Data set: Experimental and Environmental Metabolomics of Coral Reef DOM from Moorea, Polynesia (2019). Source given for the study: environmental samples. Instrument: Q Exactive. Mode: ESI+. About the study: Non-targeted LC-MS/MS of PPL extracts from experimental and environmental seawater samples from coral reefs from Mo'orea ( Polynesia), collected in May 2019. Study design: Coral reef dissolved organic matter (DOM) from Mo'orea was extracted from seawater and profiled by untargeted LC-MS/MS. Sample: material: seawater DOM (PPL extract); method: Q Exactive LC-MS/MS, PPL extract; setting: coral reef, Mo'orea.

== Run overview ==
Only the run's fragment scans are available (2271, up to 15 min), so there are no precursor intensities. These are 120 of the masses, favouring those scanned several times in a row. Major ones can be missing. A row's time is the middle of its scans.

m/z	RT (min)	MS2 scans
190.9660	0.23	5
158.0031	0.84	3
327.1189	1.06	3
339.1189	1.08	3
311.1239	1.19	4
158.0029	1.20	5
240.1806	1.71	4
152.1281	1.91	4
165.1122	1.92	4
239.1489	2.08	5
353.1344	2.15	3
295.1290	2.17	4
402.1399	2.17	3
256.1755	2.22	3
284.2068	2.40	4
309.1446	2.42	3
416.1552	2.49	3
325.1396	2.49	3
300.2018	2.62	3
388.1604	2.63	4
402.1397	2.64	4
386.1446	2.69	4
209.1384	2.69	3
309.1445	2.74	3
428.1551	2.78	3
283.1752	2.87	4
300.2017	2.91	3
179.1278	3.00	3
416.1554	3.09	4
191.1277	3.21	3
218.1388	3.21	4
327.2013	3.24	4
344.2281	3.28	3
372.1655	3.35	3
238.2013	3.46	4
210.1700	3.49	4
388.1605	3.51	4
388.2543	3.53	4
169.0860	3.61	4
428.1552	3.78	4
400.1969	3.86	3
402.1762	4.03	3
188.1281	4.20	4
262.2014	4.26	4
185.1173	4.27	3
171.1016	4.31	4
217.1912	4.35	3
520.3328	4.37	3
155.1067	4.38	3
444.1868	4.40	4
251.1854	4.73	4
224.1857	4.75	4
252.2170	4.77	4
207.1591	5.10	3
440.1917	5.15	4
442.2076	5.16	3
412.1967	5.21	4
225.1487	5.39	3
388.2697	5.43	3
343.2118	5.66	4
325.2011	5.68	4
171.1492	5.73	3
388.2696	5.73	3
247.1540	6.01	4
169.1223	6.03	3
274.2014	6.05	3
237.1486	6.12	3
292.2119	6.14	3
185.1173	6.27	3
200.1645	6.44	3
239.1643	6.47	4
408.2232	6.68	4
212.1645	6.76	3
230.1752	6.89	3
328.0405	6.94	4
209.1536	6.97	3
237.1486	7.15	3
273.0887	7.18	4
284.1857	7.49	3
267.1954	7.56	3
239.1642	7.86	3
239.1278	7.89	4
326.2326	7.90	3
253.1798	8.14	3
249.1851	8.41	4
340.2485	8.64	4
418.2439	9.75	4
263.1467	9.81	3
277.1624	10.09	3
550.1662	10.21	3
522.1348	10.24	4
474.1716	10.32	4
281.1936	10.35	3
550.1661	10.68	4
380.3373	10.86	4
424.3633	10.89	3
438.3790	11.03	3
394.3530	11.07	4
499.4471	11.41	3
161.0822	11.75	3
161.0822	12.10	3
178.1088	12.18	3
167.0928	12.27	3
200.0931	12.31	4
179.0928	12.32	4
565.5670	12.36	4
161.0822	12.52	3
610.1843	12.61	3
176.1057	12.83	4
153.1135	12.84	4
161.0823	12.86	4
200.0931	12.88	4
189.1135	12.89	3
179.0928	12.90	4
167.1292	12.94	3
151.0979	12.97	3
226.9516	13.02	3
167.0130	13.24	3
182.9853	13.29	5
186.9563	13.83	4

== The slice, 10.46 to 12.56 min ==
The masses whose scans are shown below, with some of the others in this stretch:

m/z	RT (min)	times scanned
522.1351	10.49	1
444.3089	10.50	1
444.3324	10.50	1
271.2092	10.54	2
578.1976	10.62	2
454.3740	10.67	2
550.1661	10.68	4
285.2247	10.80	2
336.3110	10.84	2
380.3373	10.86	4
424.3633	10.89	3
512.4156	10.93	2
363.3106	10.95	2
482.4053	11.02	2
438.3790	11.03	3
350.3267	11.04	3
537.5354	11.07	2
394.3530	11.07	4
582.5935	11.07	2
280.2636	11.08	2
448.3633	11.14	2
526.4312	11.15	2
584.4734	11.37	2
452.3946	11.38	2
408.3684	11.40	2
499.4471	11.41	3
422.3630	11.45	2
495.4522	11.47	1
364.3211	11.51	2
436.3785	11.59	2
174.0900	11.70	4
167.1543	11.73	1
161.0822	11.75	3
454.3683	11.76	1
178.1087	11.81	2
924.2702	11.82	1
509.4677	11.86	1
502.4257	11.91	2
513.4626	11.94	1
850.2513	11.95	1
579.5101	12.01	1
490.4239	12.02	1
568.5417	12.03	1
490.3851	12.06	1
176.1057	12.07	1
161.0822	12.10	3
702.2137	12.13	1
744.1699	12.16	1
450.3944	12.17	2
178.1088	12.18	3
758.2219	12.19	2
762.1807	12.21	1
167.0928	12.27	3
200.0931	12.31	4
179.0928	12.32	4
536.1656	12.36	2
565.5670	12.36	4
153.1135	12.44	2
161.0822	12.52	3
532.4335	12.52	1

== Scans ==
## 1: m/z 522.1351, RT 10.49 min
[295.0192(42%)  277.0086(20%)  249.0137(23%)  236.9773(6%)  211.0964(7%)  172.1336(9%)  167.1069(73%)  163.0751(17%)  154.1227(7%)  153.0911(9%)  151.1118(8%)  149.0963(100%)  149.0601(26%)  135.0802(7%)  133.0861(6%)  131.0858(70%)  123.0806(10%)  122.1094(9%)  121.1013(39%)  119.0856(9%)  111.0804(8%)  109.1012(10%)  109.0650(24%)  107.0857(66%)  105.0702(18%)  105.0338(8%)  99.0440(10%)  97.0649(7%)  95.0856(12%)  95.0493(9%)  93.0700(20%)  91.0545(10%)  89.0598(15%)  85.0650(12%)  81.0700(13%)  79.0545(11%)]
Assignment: Fragments with one fitting formula: 172.1336 C9H18NO2+, 167.1069 C10H15O2+, 154.1227 C9H16NO+, 153.0911 C9H13O2+, 151.1118 C10H15O+, 149.0963 C10H13O+, 135.0802 C9H11O+, 133.0861 C6H13O3+, 131.0858 C10H11+, 123.0806 C8H11O+, 121.1013 C9H13+, 119.0856 C9H11+, 111.0804 C7H11O+, 109.1012 C8H13+, 109.0650 C7H9O+, 107.0857 C8H11+, 105.0702 C8H9+, 99.0440 C5H7O2+, 97.0649 C6H9O+, 95.0856 C7H11+, 95.0493 C6H7O+, 93.0700 C7H9+, 91.0545 C7H7+, 89.0598 C4H9O2+, 85.0650 C5H9O+, 81.0700 C6H9+, 79.0545 C6H7+. Often a marker: 89.0598 (polyethylene glycol unit); isomers are possible.

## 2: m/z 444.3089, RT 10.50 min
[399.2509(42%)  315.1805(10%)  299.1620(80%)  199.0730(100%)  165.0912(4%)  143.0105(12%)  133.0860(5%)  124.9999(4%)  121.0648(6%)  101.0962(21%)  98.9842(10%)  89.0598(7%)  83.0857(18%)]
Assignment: C20H47NO7P+; most likely C20H43O7P as [M+NH4]+. No structure assigned. Estimated probability 0.83.
Possible structures for C20H43O7P [M+NH4]+ (probability): 0.10 CCCCCCOCCOP(=O)(OCCOCCCC)OCCOCCCC (in silico); 0.90 not listed
Peaks: 83.0857 C6H11+; 89.0598 C4H9O2+; 98.9842 H4O4P+; 101.0962 C6H13O+; 121.0648 C8H9O+; 124.9999 C2H6O4P+; 133.0860 C6H13O3+; 143.0105 C2H8O5P+; 165.0912 C10H13O2+; 199.0730 C6H16O5P+; 299.1620 C12H28O6P+; 399.2509 C18H40O7P+ (C2H7N lost)

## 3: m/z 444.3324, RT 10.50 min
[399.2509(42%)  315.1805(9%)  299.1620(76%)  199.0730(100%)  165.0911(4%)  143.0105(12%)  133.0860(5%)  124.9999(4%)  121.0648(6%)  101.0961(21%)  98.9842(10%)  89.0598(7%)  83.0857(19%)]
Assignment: C24H46NO6+; most likely C24H42O6 as [M+NH4]+. No structure assigned. Some main peaks are unassigned, so the spectrum may be mixed.

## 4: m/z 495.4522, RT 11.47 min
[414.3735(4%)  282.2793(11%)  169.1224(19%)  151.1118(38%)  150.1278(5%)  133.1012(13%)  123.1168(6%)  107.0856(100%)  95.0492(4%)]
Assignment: Tentative composition C30H59N2O3+. This ion alone may not settle the call. Estimated probability 0.89.
Peaks: 107.0856 C8H11+; 123.1168 C9H15+; 133.1012 C10H13+; 150.1278 C10H16N+; 151.1118 C10H15O+; 169.1224 C10H17O2+; 282.2793 C18H36NO+

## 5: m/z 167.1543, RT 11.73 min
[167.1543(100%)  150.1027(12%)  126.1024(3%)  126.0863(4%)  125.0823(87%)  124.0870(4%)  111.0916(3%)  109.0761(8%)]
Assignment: Tentative composition C10H19N2+. The call may need more than this one scan.

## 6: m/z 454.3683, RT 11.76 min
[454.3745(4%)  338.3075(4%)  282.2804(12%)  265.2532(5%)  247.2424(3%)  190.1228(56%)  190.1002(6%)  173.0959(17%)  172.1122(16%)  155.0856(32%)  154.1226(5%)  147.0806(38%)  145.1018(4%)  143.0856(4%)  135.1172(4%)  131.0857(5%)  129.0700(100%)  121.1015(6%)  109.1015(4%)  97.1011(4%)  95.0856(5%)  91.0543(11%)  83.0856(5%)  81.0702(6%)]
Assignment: Tentative composition C30H48NO2+. Estimated probability 0.75.
Peaks: 81.0702 C6H9+; 83.0856 C6H11+; 91.0543 C7H7+; 95.0856 C7H11+; 97.1011 C7H13+; 121.1015 C9H13+; 129.0700 C10H9+; 131.0857 C10H11+; 143.0856 C11H11+; 147.0806 C10H11O+; 154.1226 C9H16NO+; 155.0856 C12H11+; 172.1122 C12H14N+; 173.0959 C12H13O+; 190.1228 C12H16NO+; 265.2532 C18H33O+

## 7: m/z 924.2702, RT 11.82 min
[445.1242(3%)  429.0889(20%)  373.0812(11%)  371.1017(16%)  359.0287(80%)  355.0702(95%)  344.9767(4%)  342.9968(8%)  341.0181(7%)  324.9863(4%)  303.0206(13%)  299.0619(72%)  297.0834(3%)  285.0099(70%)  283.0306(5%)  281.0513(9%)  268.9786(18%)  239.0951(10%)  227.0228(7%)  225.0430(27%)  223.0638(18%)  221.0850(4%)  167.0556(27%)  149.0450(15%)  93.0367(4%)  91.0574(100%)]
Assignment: Reads as siloxane background ion. Estimated probability 0.95.

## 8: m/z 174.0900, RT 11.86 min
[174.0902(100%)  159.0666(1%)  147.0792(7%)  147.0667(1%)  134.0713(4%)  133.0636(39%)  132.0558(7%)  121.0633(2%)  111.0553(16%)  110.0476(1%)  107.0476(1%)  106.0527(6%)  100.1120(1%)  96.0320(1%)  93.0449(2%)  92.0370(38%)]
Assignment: Mass differences fit HCN to 147.0792. Fragments with one fitting formula: 134.0713 C7H8N3+, 132.0558 C7H6N3+.

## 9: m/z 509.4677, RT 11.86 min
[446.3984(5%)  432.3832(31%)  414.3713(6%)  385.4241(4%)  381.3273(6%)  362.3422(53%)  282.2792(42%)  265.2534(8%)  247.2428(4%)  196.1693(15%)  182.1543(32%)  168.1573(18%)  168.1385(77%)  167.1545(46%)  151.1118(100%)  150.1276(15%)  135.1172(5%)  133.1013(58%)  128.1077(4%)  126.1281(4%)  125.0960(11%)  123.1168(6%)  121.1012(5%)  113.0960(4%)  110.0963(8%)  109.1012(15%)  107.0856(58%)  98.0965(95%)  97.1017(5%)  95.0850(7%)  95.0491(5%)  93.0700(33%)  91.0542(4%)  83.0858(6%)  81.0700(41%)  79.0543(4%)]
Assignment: Tentative composition C31H61N2O3+. This ion alone may not settle the call. Estimated probability 0.87.
Peaks: 81.0700 C6H9+; 83.0858 C6H11+; 93.0700 C7H9+; 95.0491 C6H7O+; 95.0850 C7H11+; 97.1017 C7H13+; 98.0965 C6H12N+; 107.0856 C8H11+; 109.1012 C8H13+; 110.0963 C7H12N+; 113.0960 C7H13O+; 121.1012 C9H13+; 123.1168 C9H15+; 125.0960 C8H13O+; 133.1013 C10H13+; 135.1172 C10H15+; 150.1276 C10H16N+; 151.1118 C10H15O+; 167.1545 C10H19N2+; 168.1385 C10H18NO+; 182.1543 C11H20NO+; 196.1693 C12H22NO+; 247.2428 C18H31+; 265.2534 C18H33O+; 282.2792 C18H36NO+; 362.3422 C24H44NO+; 432.3832 C28H50NO2+; 446.3984 C29H52NO2+

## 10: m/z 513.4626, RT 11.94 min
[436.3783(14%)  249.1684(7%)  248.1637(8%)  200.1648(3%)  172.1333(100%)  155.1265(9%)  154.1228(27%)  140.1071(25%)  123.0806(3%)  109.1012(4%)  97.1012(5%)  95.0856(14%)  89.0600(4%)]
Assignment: Tentative composition C30H61N2O4+. Estimated probability 0.67.
Peaks: 95.0856 C7H11+; 97.1012 C7H13+; 109.1012 C8H13+; 140.1071 C8H14NO+; 154.1228 C9H16NO+; 172.1333 C9H18NO2+; 436.3783 C27H50NO3+

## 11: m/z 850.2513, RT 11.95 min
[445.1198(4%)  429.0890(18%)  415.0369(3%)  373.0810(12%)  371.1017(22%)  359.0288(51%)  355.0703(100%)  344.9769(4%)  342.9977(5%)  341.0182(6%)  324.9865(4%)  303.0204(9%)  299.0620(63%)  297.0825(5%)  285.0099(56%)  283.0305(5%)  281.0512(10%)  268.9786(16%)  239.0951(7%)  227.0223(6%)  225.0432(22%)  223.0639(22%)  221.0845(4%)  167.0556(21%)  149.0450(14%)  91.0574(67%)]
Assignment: Reads as siloxane background ion. Estimated probability 0.95.

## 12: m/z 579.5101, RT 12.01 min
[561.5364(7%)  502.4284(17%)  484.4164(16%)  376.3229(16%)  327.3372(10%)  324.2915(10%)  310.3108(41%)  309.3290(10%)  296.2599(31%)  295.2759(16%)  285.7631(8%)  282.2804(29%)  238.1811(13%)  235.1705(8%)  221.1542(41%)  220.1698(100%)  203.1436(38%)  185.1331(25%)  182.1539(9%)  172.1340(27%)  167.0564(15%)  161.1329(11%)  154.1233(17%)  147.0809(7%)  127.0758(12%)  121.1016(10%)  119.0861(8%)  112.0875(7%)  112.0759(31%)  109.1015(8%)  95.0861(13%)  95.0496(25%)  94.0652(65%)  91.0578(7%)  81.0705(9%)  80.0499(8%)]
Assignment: Tentative formulas, best first: C35H67N2O4+, score 0.59. The first would be C35H66N2O4 as [M+H]+. If C35H67N2O4+: fragments: 484.4164 C32H54NO2+, 327.3372 C20H43N2O+, 310.3108 C20H40NO+, 238.1811 C14H24NO2+, 221.1542 C14H21O2+, 220.1698 C14H22NO+, 203.1436 C14H19O+, 185.1331 C14H17+, 182.1539 C11H20NO+, 172.1340 C9H18NO2+, 161.1329 C12H17+, 154.1233 C9H16NO+, 147.0809 C10H11O+, 127.0758 C7H11O2+, 121.1016 C9H13+, 119.0861 C9H11+, 112.0759 C6H10NO+, 109.1015 C8H13+, 95.0861 C7H11+, 95.0496 C6H7O+, 94.0652 C6H8N+, 81.0705 C6H9+, 80.0499 C5H6N+.

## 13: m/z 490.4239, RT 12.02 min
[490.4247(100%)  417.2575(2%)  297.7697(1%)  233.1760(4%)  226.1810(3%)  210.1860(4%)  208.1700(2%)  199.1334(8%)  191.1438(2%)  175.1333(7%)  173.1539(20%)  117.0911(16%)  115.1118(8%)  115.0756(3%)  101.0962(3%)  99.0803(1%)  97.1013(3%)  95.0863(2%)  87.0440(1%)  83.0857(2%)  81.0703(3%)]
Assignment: Fragments with one fitting formula: 173.1539 C10H21O2+, 117.0911 C6H13O2+, 115.1118 C7H15O+, 115.0756 C6H11O2+, 101.0962 C6H13O+, 99.0803 C6H11O+, 97.1013 C7H13+, 87.0440 C4H7O2+, 83.0857 C6H11+, 81.0703 C6H9+.

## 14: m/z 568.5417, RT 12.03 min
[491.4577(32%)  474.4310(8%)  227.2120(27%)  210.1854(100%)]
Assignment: Tentative formulas, best first: C34H70N3O3+, score 0.55. The first would be C34H69N3O3 as [M+H]+. If C34H70N3O3+: fragments: 491.4577 C31H59N2O2+, 227.2120 C13H27N2O+, 210.1854 C13H24NO+.

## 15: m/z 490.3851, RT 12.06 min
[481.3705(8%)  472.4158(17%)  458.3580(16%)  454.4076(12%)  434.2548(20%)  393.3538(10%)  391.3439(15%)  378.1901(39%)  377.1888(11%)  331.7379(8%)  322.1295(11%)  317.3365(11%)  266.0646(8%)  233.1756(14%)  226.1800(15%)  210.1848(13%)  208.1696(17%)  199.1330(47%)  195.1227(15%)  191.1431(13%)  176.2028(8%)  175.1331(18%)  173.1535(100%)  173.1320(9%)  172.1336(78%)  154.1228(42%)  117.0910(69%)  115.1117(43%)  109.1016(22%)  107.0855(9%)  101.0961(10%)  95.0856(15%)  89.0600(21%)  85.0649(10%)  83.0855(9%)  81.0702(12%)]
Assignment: Mass differences fit CH4O to 458.3580, HCl to 454.4076. Fragments with one fitting formula: 173.1535 C10H21O2+, 172.1336 C9H18NO2+, 154.1228 C9H16NO+, 117.0910 C6H13O2+, 115.1117 C7H15O+, 109.1016 C8H13+, 107.0855 C8H11+, 101.0961 C6H13O+, 95.0856 C7H11+, 89.0600 C4H9O2+, 85.0649 C5H9O+, 83.0855 C6H11+, 81.0702 C6H9+. Often a marker: 89.0600 (polyethylene glycol unit); isomers are possible.

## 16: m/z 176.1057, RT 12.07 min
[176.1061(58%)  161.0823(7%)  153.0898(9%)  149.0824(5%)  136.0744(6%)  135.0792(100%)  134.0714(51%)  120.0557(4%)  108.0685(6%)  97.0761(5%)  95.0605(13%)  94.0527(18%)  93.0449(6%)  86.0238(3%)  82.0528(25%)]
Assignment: Fragments with one fitting formula: 161.0823 C8H9N4+, 134.0714 C7H8N3+.

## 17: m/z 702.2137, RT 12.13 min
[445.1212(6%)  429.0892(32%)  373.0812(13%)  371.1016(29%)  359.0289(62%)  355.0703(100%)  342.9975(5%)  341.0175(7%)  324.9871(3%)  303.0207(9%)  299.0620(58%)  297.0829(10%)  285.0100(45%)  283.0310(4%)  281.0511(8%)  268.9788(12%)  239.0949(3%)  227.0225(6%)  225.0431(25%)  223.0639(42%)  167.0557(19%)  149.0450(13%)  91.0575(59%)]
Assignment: Reads as siloxane background ion. Estimated probability 0.95.

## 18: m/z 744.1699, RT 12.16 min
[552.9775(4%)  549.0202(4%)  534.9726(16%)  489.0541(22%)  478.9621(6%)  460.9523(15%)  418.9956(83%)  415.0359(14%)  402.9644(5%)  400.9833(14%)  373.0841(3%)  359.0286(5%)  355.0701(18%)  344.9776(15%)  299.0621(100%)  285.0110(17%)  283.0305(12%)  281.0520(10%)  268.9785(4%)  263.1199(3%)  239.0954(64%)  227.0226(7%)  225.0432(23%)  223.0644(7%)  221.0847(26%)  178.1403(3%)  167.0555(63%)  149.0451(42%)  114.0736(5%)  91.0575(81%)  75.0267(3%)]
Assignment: Reads as siloxane background ion. Estimated probability 0.95.

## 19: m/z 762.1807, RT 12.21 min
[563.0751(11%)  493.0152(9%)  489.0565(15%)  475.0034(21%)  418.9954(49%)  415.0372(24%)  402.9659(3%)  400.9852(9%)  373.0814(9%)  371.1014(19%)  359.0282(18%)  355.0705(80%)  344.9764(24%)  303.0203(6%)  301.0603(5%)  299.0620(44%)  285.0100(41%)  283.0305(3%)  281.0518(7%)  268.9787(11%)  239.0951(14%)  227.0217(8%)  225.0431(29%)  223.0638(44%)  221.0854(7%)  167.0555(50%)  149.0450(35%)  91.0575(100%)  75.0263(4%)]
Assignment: Reads as siloxane background ion. Estimated probability 0.95.

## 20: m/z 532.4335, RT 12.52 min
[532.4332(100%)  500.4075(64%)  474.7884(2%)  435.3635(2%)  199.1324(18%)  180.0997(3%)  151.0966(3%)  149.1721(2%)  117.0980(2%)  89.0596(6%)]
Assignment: Composition C31H59NNaO4+; not identified further. This ion alone may not settle the call. Estimated probability 0.93.
Peaks: 151.0966 C6H15O4+; 199.1324 C11H19O3+; 500.4075 C30H55NNaO3+ (CH4O lost); 532.4332 precursor

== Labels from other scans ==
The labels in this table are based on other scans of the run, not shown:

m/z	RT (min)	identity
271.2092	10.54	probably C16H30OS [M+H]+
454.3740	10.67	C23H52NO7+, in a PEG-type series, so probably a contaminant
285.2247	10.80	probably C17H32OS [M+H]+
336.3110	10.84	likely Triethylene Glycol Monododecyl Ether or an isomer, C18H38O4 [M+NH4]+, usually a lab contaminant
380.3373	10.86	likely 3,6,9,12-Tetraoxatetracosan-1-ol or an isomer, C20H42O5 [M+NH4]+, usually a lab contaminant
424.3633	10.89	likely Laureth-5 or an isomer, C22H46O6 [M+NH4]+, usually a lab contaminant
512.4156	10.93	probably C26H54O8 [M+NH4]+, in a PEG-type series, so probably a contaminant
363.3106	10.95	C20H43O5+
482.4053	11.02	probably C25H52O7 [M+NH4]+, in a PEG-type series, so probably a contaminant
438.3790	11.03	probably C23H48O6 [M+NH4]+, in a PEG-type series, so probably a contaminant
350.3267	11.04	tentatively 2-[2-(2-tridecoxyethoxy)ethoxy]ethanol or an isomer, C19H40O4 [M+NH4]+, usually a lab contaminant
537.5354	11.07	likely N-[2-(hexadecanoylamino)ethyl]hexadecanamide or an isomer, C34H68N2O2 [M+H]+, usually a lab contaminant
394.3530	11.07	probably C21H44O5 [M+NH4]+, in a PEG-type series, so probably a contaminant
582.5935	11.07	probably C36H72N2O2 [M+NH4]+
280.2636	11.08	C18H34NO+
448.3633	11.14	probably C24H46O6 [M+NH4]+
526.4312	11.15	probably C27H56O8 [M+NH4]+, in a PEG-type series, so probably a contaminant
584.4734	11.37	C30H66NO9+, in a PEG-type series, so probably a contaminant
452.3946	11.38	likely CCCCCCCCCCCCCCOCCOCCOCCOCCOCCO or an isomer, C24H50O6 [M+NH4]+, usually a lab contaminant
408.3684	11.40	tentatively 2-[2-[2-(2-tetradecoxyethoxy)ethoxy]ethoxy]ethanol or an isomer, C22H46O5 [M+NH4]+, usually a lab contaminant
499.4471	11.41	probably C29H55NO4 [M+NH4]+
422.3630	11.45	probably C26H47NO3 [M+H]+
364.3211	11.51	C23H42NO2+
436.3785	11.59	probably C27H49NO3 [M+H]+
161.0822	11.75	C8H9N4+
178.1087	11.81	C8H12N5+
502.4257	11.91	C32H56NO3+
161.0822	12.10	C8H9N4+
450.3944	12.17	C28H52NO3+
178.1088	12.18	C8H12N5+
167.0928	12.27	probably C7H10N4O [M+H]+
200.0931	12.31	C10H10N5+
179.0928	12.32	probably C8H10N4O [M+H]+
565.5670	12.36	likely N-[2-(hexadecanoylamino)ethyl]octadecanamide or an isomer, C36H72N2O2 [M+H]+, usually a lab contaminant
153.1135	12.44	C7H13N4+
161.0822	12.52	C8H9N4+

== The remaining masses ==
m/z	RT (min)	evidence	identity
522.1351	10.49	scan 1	not assigned
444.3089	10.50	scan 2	probably C20H43O7P [M+NH4]+
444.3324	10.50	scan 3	probably C24H42O6 [M+NH4]+ (the spectrum may be mixed)
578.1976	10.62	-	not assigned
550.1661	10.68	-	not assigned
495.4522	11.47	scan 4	tentatively C30H59N2O3+
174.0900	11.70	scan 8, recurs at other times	not assigned (perhaps background, or a peak's tail)
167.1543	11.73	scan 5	tentatively C10H19N2+
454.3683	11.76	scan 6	tentatively C30H48NO2+
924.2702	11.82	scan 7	probably a siloxane background ion
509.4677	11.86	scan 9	tentatively C31H61N2O3+
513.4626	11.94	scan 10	tentatively C30H61N2O4+
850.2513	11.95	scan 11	probably a siloxane background ion
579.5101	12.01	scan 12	not assigned
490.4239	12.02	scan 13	not assigned
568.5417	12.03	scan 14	not assigned
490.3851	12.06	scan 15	not assigned
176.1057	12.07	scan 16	not assigned
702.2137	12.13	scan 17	probably a siloxane background ion
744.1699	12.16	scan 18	probably a siloxane background ion
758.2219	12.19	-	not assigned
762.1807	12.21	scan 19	probably a siloxane background ion
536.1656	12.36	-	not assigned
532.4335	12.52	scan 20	probably C31H59NNaO4+